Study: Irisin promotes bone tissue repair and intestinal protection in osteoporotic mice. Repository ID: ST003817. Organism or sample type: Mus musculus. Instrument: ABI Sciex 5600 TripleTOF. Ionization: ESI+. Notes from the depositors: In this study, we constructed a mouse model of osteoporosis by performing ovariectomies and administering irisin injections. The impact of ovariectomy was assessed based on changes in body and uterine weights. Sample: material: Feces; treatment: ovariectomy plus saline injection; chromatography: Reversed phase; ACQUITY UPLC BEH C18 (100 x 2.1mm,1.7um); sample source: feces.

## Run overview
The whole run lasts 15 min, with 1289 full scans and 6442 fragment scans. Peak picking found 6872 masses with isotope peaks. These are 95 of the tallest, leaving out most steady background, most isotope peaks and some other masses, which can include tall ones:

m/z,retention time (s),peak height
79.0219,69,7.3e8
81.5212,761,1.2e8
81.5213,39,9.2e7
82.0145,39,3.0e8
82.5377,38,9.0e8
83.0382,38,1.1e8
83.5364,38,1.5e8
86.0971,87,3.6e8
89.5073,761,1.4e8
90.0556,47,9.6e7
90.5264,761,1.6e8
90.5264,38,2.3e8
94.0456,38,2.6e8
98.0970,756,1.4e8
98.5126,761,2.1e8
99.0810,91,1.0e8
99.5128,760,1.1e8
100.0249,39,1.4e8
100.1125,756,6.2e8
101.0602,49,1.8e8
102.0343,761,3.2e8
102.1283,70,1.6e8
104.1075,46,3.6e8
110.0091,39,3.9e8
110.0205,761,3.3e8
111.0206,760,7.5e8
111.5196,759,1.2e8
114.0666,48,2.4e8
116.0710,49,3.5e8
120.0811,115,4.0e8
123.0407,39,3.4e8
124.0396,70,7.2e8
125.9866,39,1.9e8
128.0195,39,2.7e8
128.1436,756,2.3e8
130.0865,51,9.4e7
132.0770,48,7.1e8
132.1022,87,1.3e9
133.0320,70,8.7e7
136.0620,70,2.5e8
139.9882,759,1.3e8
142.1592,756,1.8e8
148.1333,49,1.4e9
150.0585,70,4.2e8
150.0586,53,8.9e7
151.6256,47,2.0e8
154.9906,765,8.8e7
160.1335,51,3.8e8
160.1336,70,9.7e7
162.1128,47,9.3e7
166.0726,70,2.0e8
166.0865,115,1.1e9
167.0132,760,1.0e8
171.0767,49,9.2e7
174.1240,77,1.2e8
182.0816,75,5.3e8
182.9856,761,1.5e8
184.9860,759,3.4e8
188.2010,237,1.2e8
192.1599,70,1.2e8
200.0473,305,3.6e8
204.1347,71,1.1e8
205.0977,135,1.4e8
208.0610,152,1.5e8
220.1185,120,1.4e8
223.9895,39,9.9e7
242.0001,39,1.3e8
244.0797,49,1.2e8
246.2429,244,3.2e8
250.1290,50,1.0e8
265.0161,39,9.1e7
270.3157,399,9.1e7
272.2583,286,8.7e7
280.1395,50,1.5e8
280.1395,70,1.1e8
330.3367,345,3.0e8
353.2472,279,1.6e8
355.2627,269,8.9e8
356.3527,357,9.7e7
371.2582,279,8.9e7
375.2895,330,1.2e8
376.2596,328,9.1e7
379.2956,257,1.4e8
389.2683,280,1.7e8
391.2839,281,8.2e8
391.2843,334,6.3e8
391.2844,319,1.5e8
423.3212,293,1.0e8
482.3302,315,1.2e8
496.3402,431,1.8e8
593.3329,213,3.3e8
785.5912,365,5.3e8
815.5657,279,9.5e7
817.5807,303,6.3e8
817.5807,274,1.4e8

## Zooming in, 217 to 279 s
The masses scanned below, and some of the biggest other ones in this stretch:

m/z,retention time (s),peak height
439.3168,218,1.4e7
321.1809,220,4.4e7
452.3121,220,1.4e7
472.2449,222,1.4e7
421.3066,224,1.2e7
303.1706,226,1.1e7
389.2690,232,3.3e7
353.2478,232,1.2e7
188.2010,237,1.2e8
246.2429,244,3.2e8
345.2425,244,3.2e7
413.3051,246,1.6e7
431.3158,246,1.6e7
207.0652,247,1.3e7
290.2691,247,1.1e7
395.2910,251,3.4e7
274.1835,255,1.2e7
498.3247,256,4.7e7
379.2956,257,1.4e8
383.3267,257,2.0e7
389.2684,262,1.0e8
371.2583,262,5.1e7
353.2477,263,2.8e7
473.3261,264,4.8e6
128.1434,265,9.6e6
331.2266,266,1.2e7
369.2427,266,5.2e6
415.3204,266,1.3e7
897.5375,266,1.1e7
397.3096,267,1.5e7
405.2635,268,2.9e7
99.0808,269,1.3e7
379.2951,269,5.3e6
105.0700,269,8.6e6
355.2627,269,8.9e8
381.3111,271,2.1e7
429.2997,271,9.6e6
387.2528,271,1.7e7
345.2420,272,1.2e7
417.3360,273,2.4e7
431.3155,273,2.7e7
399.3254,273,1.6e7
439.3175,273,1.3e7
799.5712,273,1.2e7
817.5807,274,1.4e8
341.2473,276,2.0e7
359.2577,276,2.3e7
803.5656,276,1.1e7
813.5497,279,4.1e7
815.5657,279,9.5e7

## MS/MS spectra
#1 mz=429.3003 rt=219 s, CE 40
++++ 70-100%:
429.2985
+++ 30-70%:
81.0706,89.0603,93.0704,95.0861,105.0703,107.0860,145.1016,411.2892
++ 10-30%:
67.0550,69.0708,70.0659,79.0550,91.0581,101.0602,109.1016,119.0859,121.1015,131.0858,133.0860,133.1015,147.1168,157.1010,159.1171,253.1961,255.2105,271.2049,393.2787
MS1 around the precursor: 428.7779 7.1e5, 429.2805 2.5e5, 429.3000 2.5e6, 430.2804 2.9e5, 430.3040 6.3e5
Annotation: Small ions: 159.1171 C12H15+, 147.1168 C11H15+, 145.1016 C11H13+, 133.1015 C10H13+, 131.0858 C10H11+, 121.1015 C9H13+, 119.0859 C9H11+, 109.1016 C8H13+, 107.0860 C8H11+, 105.0703 C8H9+, 101.0602 C5H9O2+, 95.0861 C7H11+, 93.0704 C7H9+, 89.0603 C4H9O2+, 81.0706 C6H9+, 79.0550 C6H7+, 70.0659 C4H8N+, 69.0708 C5H9+, 67.0550 C5H7+. Often a marker: 89.0603 (polyethylene glycol unit), 70.0659 (proline immonium); isomers are possible. No confident formula. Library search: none.

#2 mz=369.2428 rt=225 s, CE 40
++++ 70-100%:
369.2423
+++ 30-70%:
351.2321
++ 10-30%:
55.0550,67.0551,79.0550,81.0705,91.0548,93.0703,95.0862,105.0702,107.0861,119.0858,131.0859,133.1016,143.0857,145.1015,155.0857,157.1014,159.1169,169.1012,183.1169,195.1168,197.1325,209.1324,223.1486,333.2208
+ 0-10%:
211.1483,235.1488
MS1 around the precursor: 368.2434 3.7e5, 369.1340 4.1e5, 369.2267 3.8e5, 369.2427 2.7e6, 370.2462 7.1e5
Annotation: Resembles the [M+H-2H2O]+ spectrum of cholic acid (CC(CCC(=O)O)C1CCC2C3C(O)CC4CC(O)CCC4(C)C3CC(O)C12C, m/z 373.2737); the precursor differs by -H4. (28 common, 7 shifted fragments) That gives C24H33O3+. Treat the relationship as a lead only.
Peak formulas, by exact mass: 55.0550: C4H7+ | 67.0551: C5H7+ | 79.0550: C6H7+ | 81.0705: C6H9+ | 91.0548: C7H7+ | 93.0703: C7H9+ | 95.0862: C7H11+ | 105.0702: C8H9+ | 107.0861: C8H11+ | 119.0858: C9H11+ | 131.0859: C10H11+ | 133.1016: C10H13+ | 143.0857: C11H11+ | 145.1015: C11H13+ | 155.0857: C12H11+ | 157.1014: C12H13+ | 159.1169: C12H15+ | 169.1012: C13H13+ | 183.1169: C14H15+ | 195.1168: C15H15+ | 197.1325: C15H17+ | 209.1324: C16H17+ | 211.1483: C16H19+ | 223.1486: C17H19+ | 235.1488: C18H19+ | 369.2423: precursor

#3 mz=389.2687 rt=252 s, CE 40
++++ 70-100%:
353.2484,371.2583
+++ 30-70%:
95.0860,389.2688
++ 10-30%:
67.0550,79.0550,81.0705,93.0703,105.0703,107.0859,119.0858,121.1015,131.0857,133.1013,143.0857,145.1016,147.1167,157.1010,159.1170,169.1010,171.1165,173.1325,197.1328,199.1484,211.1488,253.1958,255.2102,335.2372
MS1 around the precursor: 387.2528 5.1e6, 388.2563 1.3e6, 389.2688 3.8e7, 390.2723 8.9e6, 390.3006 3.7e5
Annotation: Composition C24H37O4+; not identified further.
Peak formulas, by exact mass: 67.0550: C5H7+ | 79.0550: C6H7+ | 81.0705: C6H9+ | 93.0703: C7H9+ | 95.0860: C7H11+ | 105.0703: C8H9+ | 107.0859: C8H11+ | 119.0858: C9H11+ | 121.1015: C9H13+ | 131.0857: C10H11+ | 133.1013: C10H13+ | 143.0857: C11H11+ | 145.1016: C11H13+ | 147.1167: C11H15+ | 157.1010: C12H13+ | 159.1170: C12H15+ | 169.1010: C13H13+ | 173.1325: C13H17+ | 197.1328: C15H17+ | 199.1484: C15H19+ | 211.1488: C16H19+ | 253.1958: C19H25+ | 335.2372: C24H31O+ loss of 3 H2O | 353.2484: C24H33O2+ loss of 2 H2O | 371.2583: C24H35O3+ loss of H2O | 389.2688: precursor

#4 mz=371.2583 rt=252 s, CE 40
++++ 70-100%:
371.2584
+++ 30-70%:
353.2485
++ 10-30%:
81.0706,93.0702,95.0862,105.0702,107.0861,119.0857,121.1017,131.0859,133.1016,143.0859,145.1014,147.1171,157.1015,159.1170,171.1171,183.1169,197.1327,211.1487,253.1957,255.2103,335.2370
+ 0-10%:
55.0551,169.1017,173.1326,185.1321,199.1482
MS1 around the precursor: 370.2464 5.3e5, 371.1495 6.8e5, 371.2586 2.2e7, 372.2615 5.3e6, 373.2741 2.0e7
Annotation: Composition C24H35O3+; not identified further.
Peak formulas, by exact mass: 55.0551: C4H7+ | 81.0706: C6H9+ | 93.0702: C7H9+ | 95.0862: C7H11+ | 105.0702: C8H9+ | 107.0861: C8H11+ | 119.0857: C9H11+ | 121.1017: C9H13+ | 131.0859: C10H11+ | 133.1016: C10H13+ | 143.0859: C11H11+ | 145.1014: C11H13+ | 147.1171: C11H15+ | 157.1015: C12H13+ | 159.1170: C12H15+ | 169.1017: C13H13+ | 171.1171: C13H15+ | 173.1326: C13H17+ | 183.1169: C14H15+ | 197.1327: C15H17+ | 199.1482: C15H19+ | 211.1487: C16H19+ | 253.1957: C19H25+ | 335.2370: C24H31O+ loss of 2 H2O | 353.2485: C24H33O2+ loss of H2O | 371.2584: precursor

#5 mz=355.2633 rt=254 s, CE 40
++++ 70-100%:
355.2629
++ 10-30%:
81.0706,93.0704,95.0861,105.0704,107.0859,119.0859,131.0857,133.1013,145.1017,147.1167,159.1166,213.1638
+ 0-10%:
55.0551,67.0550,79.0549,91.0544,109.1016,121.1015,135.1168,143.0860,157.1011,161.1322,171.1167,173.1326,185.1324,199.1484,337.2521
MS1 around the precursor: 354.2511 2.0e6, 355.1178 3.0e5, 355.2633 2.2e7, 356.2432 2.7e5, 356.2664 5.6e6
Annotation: Composition C24H35O2+; not identified further.
Possible structures for C24H38O4 [M+H-2H2O]+ (probability): Apocholic acid, CC(CCC(=O)O)C1CCC2=C3CCC4CC(O)CCC4(C)C3CC(O)C21C, p=33% | CC(CCC(=O)O)C1CCC2C3C(O)CC4CCC=CC4(C)C3CC(O)C12C, p=11% | not listed, p=56%
Peak formulas, by exact mass: 55.0551: C4H7+ | 67.0550: C5H7+ | 79.0549: C6H7+ | 81.0706: C6H9+ | 91.0544: C7H7+ | 93.0704: C7H9+ | 95.0861: C7H11+ | 105.0704: C8H9+ | 107.0859: C8H11+ | 109.1016: C8H13+ | 119.0859: C9H11+ | 121.1015: C9H13+ | 131.0857: C10H11+ | 133.1013: C10H13+ | 135.1168: C10H15+ | 143.0860: C11H11+ | 145.1017: C11H13+ | 147.1167: C11H15+ | 157.1011: C12H13+ | 159.1166: C12H15+ | 161.1322: C12H17+ | 171.1167: C13H15+ | 173.1326: C13H17+ | 185.1324: C14H17+ | 199.1484: C15H19+ | 213.1638: C16H21+ | 355.2629: precursor

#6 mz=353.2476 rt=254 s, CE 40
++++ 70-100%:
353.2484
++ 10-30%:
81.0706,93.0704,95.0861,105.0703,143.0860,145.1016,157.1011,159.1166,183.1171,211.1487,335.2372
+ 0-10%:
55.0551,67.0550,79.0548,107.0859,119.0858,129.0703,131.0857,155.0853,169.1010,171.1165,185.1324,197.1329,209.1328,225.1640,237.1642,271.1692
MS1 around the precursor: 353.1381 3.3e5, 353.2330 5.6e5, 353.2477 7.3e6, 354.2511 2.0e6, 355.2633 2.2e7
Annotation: Appears at about the same time as scan 3, whose fragments include this mass, so it may be a piece formed before the scan. Without that clue: Composition C24H33O2+; not identified further.
Peak formulas, by exact mass: 55.0551: C4H7+ | 67.0550: C5H7+ | 79.0548: C6H7+ | 81.0706: C6H9+ | 93.0704: C7H9+ | 95.0861: C7H11+ | 105.0703: C8H9+ | 107.0859: C8H11+ | 119.0858: C9H11+ | 129.0703: C10H9+ | 131.0857: C10H11+ | 143.0860: C11H11+ | 145.1016: C11H13+ | 155.0853: C12H11+ | 157.1011: C12H13+ | 159.1166: C12H15+ | 169.1010: C13H13+ | 183.1171: C14H15+ | 185.1324: C14H17+ | 197.1329: C15H17+ | 209.1328: C16H17+ | 211.1487: C16H19+ | 225.1640: C17H21+ | 237.1642: C18H21+ | 271.1692: C18H23O2+ loss of C6H10 | 335.2372: C24H31O+ loss of H2O | 353.2484: precursor

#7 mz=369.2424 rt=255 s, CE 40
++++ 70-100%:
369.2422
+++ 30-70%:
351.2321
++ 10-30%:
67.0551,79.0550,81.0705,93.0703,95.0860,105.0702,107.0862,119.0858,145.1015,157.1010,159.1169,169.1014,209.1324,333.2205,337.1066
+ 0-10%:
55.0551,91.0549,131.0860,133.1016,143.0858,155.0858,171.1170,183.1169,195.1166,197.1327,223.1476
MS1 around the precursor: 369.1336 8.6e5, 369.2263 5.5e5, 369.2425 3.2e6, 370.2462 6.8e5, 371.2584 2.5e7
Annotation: Level 3: related to the [M+H-2H2O]+ ion of cholic acid, CC(CCC(=O)O)C1CCC2C3C(O)CC4CC(O)CCC4(C)C3CC(O)C12C, with -H4 (-4.0313 Da). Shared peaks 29, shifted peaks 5. Ion formula C24H33O3+. The scaffold is a hypothesis.
Peak formulas, by exact mass: 55.0551: C4H7+ | 67.0551: C5H7+ | 79.0550: C6H7+ | 81.0705: C6H9+ | 91.0549: C7H7+ | 93.0703: C7H9+ | 95.0860: C7H11+ | 105.0702: C8H9+ | 107.0862: C8H11+ | 119.0858: C9H11+ | 131.0860: C10H11+ | 133.1016: C10H13+ | 143.0858: C11H11+ | 145.1015: C11H13+ | 155.0858: C12H11+ | 157.1010: C12H13+ | 159.1169: C12H15+ | 169.1014: C13H13+ | 171.1170: C13H15+ | 183.1169: C14H15+ | 195.1166: C15H15+ | 197.1327: C15H17+ | 209.1324: C16H17+ | 369.2422: precursor

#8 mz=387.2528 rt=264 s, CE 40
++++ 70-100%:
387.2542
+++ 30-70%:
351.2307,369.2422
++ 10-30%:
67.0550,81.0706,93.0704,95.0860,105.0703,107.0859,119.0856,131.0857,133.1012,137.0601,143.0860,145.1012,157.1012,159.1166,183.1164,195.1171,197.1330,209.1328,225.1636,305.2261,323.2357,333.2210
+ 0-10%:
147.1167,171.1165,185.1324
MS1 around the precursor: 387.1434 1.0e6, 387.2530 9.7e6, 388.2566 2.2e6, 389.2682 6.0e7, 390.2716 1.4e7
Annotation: Composition C24H35O4+; not identified further.
Peak formulas, by exact mass: 67.0550: C5H7+ | 81.0706: C6H9+ | 93.0704: C7H9+ | 95.0860: C7H11+ | 105.0703: C8H9+ | 107.0859: C8H11+ | 119.0856: C9H11+ | 131.0857: C10H11+ | 133.1012: C10H13+ | 137.0601: C8H9O2+ | 143.0860: C11H11+ | 145.1012: C11H13+ | 147.1167: C11H15+ | 157.1012: C12H13+ | 159.1166: C12H15+ | 171.1165: C13H15+ | 185.1324: C14H17+ | 195.1171: C15H15+ | 197.1330: C15H17+ | 209.1328: C16H17+ | 225.1636: C17H21+ | 305.2261: C23H29+ | 333.2210: C24H29O+ loss of 3 H2O | 369.2422: C24H33O3+ loss of H2O | 387.2542: precursor

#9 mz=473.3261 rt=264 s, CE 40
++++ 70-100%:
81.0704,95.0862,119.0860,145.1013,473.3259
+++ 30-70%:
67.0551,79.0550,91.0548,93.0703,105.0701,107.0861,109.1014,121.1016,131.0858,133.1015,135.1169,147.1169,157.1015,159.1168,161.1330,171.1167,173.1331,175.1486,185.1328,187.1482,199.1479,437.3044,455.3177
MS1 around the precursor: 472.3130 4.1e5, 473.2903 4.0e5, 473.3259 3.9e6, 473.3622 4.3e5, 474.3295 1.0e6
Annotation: Composition C29H45O5+; not identified further.
Peak formulas, by exact mass: 67.0551: C5H7+ | 79.0550: C6H7+ | 81.0704: C6H9+ | 91.0548: C7H7+ | 93.0703: C7H9+ | 95.0862: C7H11+ | 105.0701: C8H9+ | 107.0861: C8H11+ | 109.1014: C8H13+ | 119.0860: C9H11+ | 121.1016: C9H13+ | 131.0858: C10H11+ | 133.1015: C10H13+ | 135.1169: C10H15+ | 145.1013: C11H13+ | 147.1169: C11H15+ | 157.1015: C12H13+ | 159.1168: C12H15+ | 161.1330: C12H17+ | 171.1167: C13H15+ | 173.1331: C13H17+ | 175.1486: C13H19+ | 185.1328: C14H17+ | 187.1482: C14H19+ | 455.3177: C29H43O4+ loss of H2O | 473.3259: precursor

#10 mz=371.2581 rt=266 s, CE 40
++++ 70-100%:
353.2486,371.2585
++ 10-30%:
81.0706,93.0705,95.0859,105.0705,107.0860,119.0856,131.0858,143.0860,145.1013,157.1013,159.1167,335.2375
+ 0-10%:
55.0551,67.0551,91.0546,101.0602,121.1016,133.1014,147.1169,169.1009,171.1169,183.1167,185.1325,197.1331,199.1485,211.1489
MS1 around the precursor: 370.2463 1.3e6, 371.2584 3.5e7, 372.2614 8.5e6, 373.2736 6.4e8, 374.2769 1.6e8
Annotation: Composition C24H35O3+; not identified further. Likely class: Steroids and steroid derivatives.
Peak formulas, by exact mass: 55.0551: C4H7+ | 67.0551: C5H7+ | 81.0706: C6H9+ | 91.0546: C7H7+ | 93.0705: C7H9+ | 95.0859: C7H11+ | 101.0602: C5H9O2+ | 105.0705: C8H9+ | 107.0860: C8H11+ | 119.0856: C9H11+ | 121.1016: C9H13+ | 131.0858: C10H11+ | 133.1014: C10H13+ | 143.0860: C11H11+ | 145.1013: C11H13+ | 147.1169: C11H15+ | 157.1013: C12H13+ | 159.1167: C12H15+ | 169.1009: C13H13+ | 171.1169: C13H15+ | 183.1167: C14H15+ | 185.1325: C14H17+ | 197.1331: C15H17+ | 199.1485: C15H19+ | 211.1489: C16H19+ | 335.2375: C24H31O+ loss of 2 H2O | 353.2486: C24H33O2+ loss of H2O | 371.2585: precursor

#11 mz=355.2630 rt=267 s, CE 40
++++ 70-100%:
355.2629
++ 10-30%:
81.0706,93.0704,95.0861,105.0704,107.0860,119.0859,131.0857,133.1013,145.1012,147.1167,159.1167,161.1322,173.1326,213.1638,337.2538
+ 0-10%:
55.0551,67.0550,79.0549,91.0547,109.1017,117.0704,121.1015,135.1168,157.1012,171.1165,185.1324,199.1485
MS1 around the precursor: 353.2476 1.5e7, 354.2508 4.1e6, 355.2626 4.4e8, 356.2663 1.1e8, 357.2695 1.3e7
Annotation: Composition C24H35O2+; not identified further. May be an in-source fragment.
Peak formulas, by exact mass: 55.0551: C4H7+ | 67.0550: C5H7+ | 79.0549: C6H7+ | 81.0706: C6H9+ | 91.0547: C7H7+ | 93.0704: C7H9+ | 95.0861: C7H11+ | 105.0704: C8H9+ | 107.0860: C8H11+ | 109.1017: C8H13+ | 117.0704: C9H9+ | 119.0859: C9H11+ | 121.1015: C9H13+ | 131.0857: C10H11+ | 133.1013: C10H13+ | 135.1168: C10H15+ | 145.1012: C11H13+ | 147.1167: C11H15+ | 157.1012: C12H13+ | 159.1167: C12H15+ | 161.1322: C12H17+ | 171.1165: C13H15+ | 173.1326: C13H17+ | 185.1324: C14H17+ | 199.1485: C15H19+ | 213.1638: C16H21+ | 337.2538: C24H33O+ loss of H2O | 355.2629: precursor

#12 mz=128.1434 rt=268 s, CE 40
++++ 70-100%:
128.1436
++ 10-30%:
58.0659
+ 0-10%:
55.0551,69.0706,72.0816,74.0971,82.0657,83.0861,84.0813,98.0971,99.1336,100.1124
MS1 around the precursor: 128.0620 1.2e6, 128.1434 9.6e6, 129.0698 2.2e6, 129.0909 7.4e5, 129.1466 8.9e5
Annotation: Composition C8H18N+; not identified further.
Peak formulas, by exact mass: 55.0551: C4H7+ loss of C4H11N | 58.0659: C3H8N+ loss of C5H10 | 69.0706: C5H9+ loss of C3H9N | 72.0816: C4H10N+ loss of C4H8 | 84.0813: C5H10N+ loss of C3H8 | 98.0971: C6H12N+ loss of C2H6 | 100.1124: C6H14N+ loss of C2H4 | 128.1436: precursor

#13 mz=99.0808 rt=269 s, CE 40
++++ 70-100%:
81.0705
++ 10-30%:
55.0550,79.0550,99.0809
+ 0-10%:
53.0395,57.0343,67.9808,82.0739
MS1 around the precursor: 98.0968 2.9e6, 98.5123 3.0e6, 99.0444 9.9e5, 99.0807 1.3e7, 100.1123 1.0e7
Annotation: Composition C6H11O+; not identified further.
Peak formulas, by exact mass: 55.0550: C4H7+ loss of C2H4O | 57.0343: C3H5O+ loss of C3H6 | 81.0705: C6H9+ loss of H2O | 99.0809: precursor

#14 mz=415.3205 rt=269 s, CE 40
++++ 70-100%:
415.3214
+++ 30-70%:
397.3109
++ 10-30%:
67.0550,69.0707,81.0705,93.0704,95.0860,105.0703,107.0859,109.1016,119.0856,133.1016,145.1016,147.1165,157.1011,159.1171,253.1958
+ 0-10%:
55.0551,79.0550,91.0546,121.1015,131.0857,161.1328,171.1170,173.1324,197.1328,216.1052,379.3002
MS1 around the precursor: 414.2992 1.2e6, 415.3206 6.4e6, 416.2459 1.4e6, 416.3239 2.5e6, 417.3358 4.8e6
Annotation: Composition C27H43O3+; not identified further.
Peak formulas, by exact mass: 55.0551: C4H7+ | 67.0550: C5H7+ | 69.0707: C5H9+ | 79.0550: C6H7+ | 81.0705: C6H9+ | 91.0546: C7H7+ | 93.0704: C7H9+ | 95.0860: C7H11+ | 105.0703: C8H9+ | 107.0859: C8H11+ | 109.1016: C8H13+ | 119.0856: C9H11+ | 121.1015: C9H13+ | 131.0857: C10H11+ | 133.1016: C10H13+ | 145.1016: C11H13+ | 147.1165: C11H15+ | 157.1011: C12H13+ | 159.1171: C12H15+ | 161.1328: C12H17+ | 171.1170: C13H15+ | 173.1324: C13H17+ | 197.1328: C15H17+ | 253.1958: C19H25+ | 379.3002: C27H39O+ loss of 2 H2O | 397.3109: C27H41O2+ loss of H2O | 415.3214: precursor

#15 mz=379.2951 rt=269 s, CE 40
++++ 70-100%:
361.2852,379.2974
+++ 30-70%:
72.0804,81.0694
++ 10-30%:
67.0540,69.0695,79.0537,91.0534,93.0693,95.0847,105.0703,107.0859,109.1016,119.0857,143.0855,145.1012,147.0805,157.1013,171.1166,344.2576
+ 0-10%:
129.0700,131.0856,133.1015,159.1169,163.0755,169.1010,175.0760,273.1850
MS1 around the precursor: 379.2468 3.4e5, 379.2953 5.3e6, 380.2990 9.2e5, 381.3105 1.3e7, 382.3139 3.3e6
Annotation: Tentative composition C22H39N2O3+.
Peak formulas, by exact mass: 67.0540: C5H7+ | 69.0695: C5H9+ | 72.0804: C4H10N+ | 79.0537: C6H7+ | 81.0694: C6H9+ | 93.0693: C7H9+ | 105.0703: C8H9+ | 107.0859: C8H11+ | 109.1016: C8H13+ | 119.0857: C9H11+ | 129.0700: C10H9+ | 131.0856: C10H11+ | 133.1015: C10H13+ | 143.0855: C11H11+ | 145.1012: C11H13+ | 147.0805: C10H11O+ | 157.1013: C12H13+ | 159.1169: C12H15+ | 163.0755: C10H11O2+ | 169.1010: C13H13+ | 171.1166: C13H15+ | 175.0760: C11H11O2+ | 361.2852: C22H37N2O2+ loss of H2O | 379.2974: precursor

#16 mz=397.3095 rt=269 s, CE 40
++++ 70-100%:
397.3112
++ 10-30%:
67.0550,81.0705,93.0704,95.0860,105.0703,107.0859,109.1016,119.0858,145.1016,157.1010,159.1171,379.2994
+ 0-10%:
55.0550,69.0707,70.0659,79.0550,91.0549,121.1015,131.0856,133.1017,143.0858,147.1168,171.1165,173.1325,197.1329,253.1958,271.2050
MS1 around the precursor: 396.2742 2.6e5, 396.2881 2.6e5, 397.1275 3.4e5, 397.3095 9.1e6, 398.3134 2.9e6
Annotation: Precursor ion composition C27H41O2+; no structure assigned.
Peak formulas, by exact mass: 55.0550: C4H7+ | 67.0550: C5H7+ | 69.0707: C5H9+ | 79.0550: C6H7+ | 81.0705: C6H9+ | 91.0549: C7H7+ | 93.0704: C7H9+ | 95.0860: C7H11+ | 105.0703: C8H9+ | 107.0859: C8H11+ | 109.1016: C8H13+ | 119.0858: C9H11+ | 121.1015: C9H13+ | 131.0856: C10H11+ | 133.1017: C10H13+ | 143.0858: C11H11+ | 145.1016: C11H13+ | 147.1168: C11H15+ | 157.1010: C12H13+ | 159.1171: C12H15+ | 171.1165: C13H15+ | 173.1325: C13H17+ | 197.1329: C15H17+ | 253.1958: C19H25+ | 379.2994: C27H39O+ loss of H2O | 397.3112: precursor

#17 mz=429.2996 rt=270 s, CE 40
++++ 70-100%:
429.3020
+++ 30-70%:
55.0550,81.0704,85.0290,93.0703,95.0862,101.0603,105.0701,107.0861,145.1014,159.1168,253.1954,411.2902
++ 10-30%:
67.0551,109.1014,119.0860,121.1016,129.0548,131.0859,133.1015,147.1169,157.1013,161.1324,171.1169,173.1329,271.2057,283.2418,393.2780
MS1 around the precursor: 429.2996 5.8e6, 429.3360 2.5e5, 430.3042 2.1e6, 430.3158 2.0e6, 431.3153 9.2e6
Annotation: Tentative composition C27H41O4+.
Peak formulas, by exact mass: 55.0550: C4H7+ | 67.0551: C5H7+ | 81.0704: C6H9+ | 85.0290: C4H5O2+ | 93.0703: C7H9+ | 95.0862: C7H11+ | 101.0603: C5H9O2+ | 105.0701: C8H9+ | 107.0861: C8H11+ | 109.1014: C8H13+ | 119.0860: C9H11+ | 121.1016: C9H13+ | 129.0548: C6H9O3+ | 131.0859: C10H11+ | 133.1015: C10H13+ | 145.1014: C11H13+ | 147.1169: C11H15+ | 157.1013: C12H13+ | 159.1168: C12H15+ | 161.1324: C12H17+ | 171.1169: C13H15+ | 173.1329: C13H17+ | 253.1954: C19H25+ | 271.2057: C19H27O+ | 283.2418: C21H31+ | 411.2902: C27H39O3+ loss of H2O | 429.3020: precursor

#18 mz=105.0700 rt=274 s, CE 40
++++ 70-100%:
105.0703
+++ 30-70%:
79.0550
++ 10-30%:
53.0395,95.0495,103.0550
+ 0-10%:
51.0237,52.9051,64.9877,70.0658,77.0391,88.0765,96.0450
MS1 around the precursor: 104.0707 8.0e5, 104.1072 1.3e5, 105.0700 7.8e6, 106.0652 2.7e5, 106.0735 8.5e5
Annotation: This mass peaks at the same time as that of scan 2, which has this ion among its fragments, so it may be a piece formed before the scan. From this scan alone: Composition C8H9+; not identified further.
Peak formulas, by exact mass: 53.0395: C4H5+ loss of C4H4 | 77.0391: C6H5+ loss of C2H4 | 79.0550: C6H7+ loss of C2H2 | 105.0703: precursor

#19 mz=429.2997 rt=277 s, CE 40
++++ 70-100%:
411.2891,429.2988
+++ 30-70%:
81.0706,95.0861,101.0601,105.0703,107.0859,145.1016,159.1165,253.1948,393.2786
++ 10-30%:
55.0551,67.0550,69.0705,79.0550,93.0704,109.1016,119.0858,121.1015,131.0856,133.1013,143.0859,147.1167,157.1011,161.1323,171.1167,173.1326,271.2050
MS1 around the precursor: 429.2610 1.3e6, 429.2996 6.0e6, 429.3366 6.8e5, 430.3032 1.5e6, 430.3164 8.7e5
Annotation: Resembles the [M+H-H2O]+ spectrum of Gitoxigenin (CC12CCC(O)CC1CCC1C2CCC2(C)C(C3=CC(=O)OC3)C(O)CC12O, m/z 373.2373); the precursor differs by +C4H8. 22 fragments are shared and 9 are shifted. Ion formula C27H41O4+. The scaffold is a hypothesis.
Peak formulas, by exact mass: 67.0550: C5H7+ | 79.0550: C6H7+ | 81.0706: C6H9+ | 93.0704: C7H9+ | 95.0861: C7H11+ | 105.0703: C8H9+ | 107.0859: C8H11+ | 109.1016: C8H13+ | 119.0858: C9H11+ | 121.1015: C9H13+ | 131.0856: C10H11+ | 133.1013: C10H13+ | 143.0859: C11H11+ | 145.1016: C11H13+ | 147.1167: C11H15+ | 157.1011: C12H13+ | 159.1165: C12H15+ | 161.1323: C12H17+ | 171.1167: C13H15+ | 173.1326: C13H17+ | 393.2786: C27H37O2+ loss of 2 H2O | 411.2891: C27H39O3+ loss of H2O | 429.2988: precursor

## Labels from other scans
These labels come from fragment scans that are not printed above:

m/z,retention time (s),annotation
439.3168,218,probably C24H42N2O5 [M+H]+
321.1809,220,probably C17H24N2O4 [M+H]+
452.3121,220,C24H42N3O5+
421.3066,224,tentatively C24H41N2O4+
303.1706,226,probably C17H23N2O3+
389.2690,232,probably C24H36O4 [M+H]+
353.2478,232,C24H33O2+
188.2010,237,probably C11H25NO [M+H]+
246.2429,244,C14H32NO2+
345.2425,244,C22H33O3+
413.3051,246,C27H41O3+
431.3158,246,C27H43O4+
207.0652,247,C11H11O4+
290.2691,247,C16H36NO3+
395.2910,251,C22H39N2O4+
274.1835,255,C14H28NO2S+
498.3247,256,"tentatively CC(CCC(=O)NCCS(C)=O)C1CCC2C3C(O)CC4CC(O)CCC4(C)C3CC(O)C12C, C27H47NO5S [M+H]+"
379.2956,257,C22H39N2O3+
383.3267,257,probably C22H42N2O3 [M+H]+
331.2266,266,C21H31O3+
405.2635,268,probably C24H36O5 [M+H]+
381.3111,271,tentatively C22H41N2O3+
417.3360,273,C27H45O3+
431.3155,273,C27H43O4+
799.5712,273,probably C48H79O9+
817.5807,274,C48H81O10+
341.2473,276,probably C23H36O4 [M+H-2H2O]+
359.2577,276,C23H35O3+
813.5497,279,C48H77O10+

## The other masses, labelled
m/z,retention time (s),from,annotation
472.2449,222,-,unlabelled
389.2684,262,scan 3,C24H37O4+
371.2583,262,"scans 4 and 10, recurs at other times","C24H35O3+ (perhaps background, or a peak's tail)"
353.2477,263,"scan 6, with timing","C24H33O2+, probably an in-source fragment of the molecule that gives 389.2684 (C24H37O4+)"
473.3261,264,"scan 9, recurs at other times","C29H45O5+ (perhaps background, or a peak's tail)"
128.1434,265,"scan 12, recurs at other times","C8H18N+ (perhaps background, or a peak's tail)"
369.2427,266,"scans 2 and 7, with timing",probably [M+H-2H2O]+ of the molecule that gives 405.2635 (C24H36O5)
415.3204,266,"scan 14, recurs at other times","C27H43O3+ (perhaps background, or a peak's tail)"
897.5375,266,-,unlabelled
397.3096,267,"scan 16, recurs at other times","C27H41O2+ (perhaps background, or a peak's tail)"
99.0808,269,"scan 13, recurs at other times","C6H11O+ (perhaps background, or a peak's tail)"
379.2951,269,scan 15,tentatively C22H39N2O3+
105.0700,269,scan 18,C8H9+
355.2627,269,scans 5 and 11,C24H35O2+
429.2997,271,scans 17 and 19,tentatively C27H41O4+
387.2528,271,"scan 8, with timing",probably [M+H-H2O]+ of the molecule that gives 405.2635 (C24H36O5)
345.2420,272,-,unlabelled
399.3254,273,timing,probably [M+H-H2O]+ of the molecule that gives 417.3360 (C27H44O3)
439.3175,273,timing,probably [M+Na]+ of the molecule that gives 417.3360 (C27H44O3)
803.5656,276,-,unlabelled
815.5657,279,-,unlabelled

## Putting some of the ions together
- At 268 s, 3 masses probably come from one molecule, C24H36O5: 405.2635 [M+H]+, 387.2528 [M+H-H2O]+ and 369.2427 [M+H-2H2O]+.
- At 273 s, 3 masses probably come from one molecule, C27H44O3: 417.3360 [M+H]+, 439.3175 [M+Na]+ and 399.3254 [M+H-H2O]+.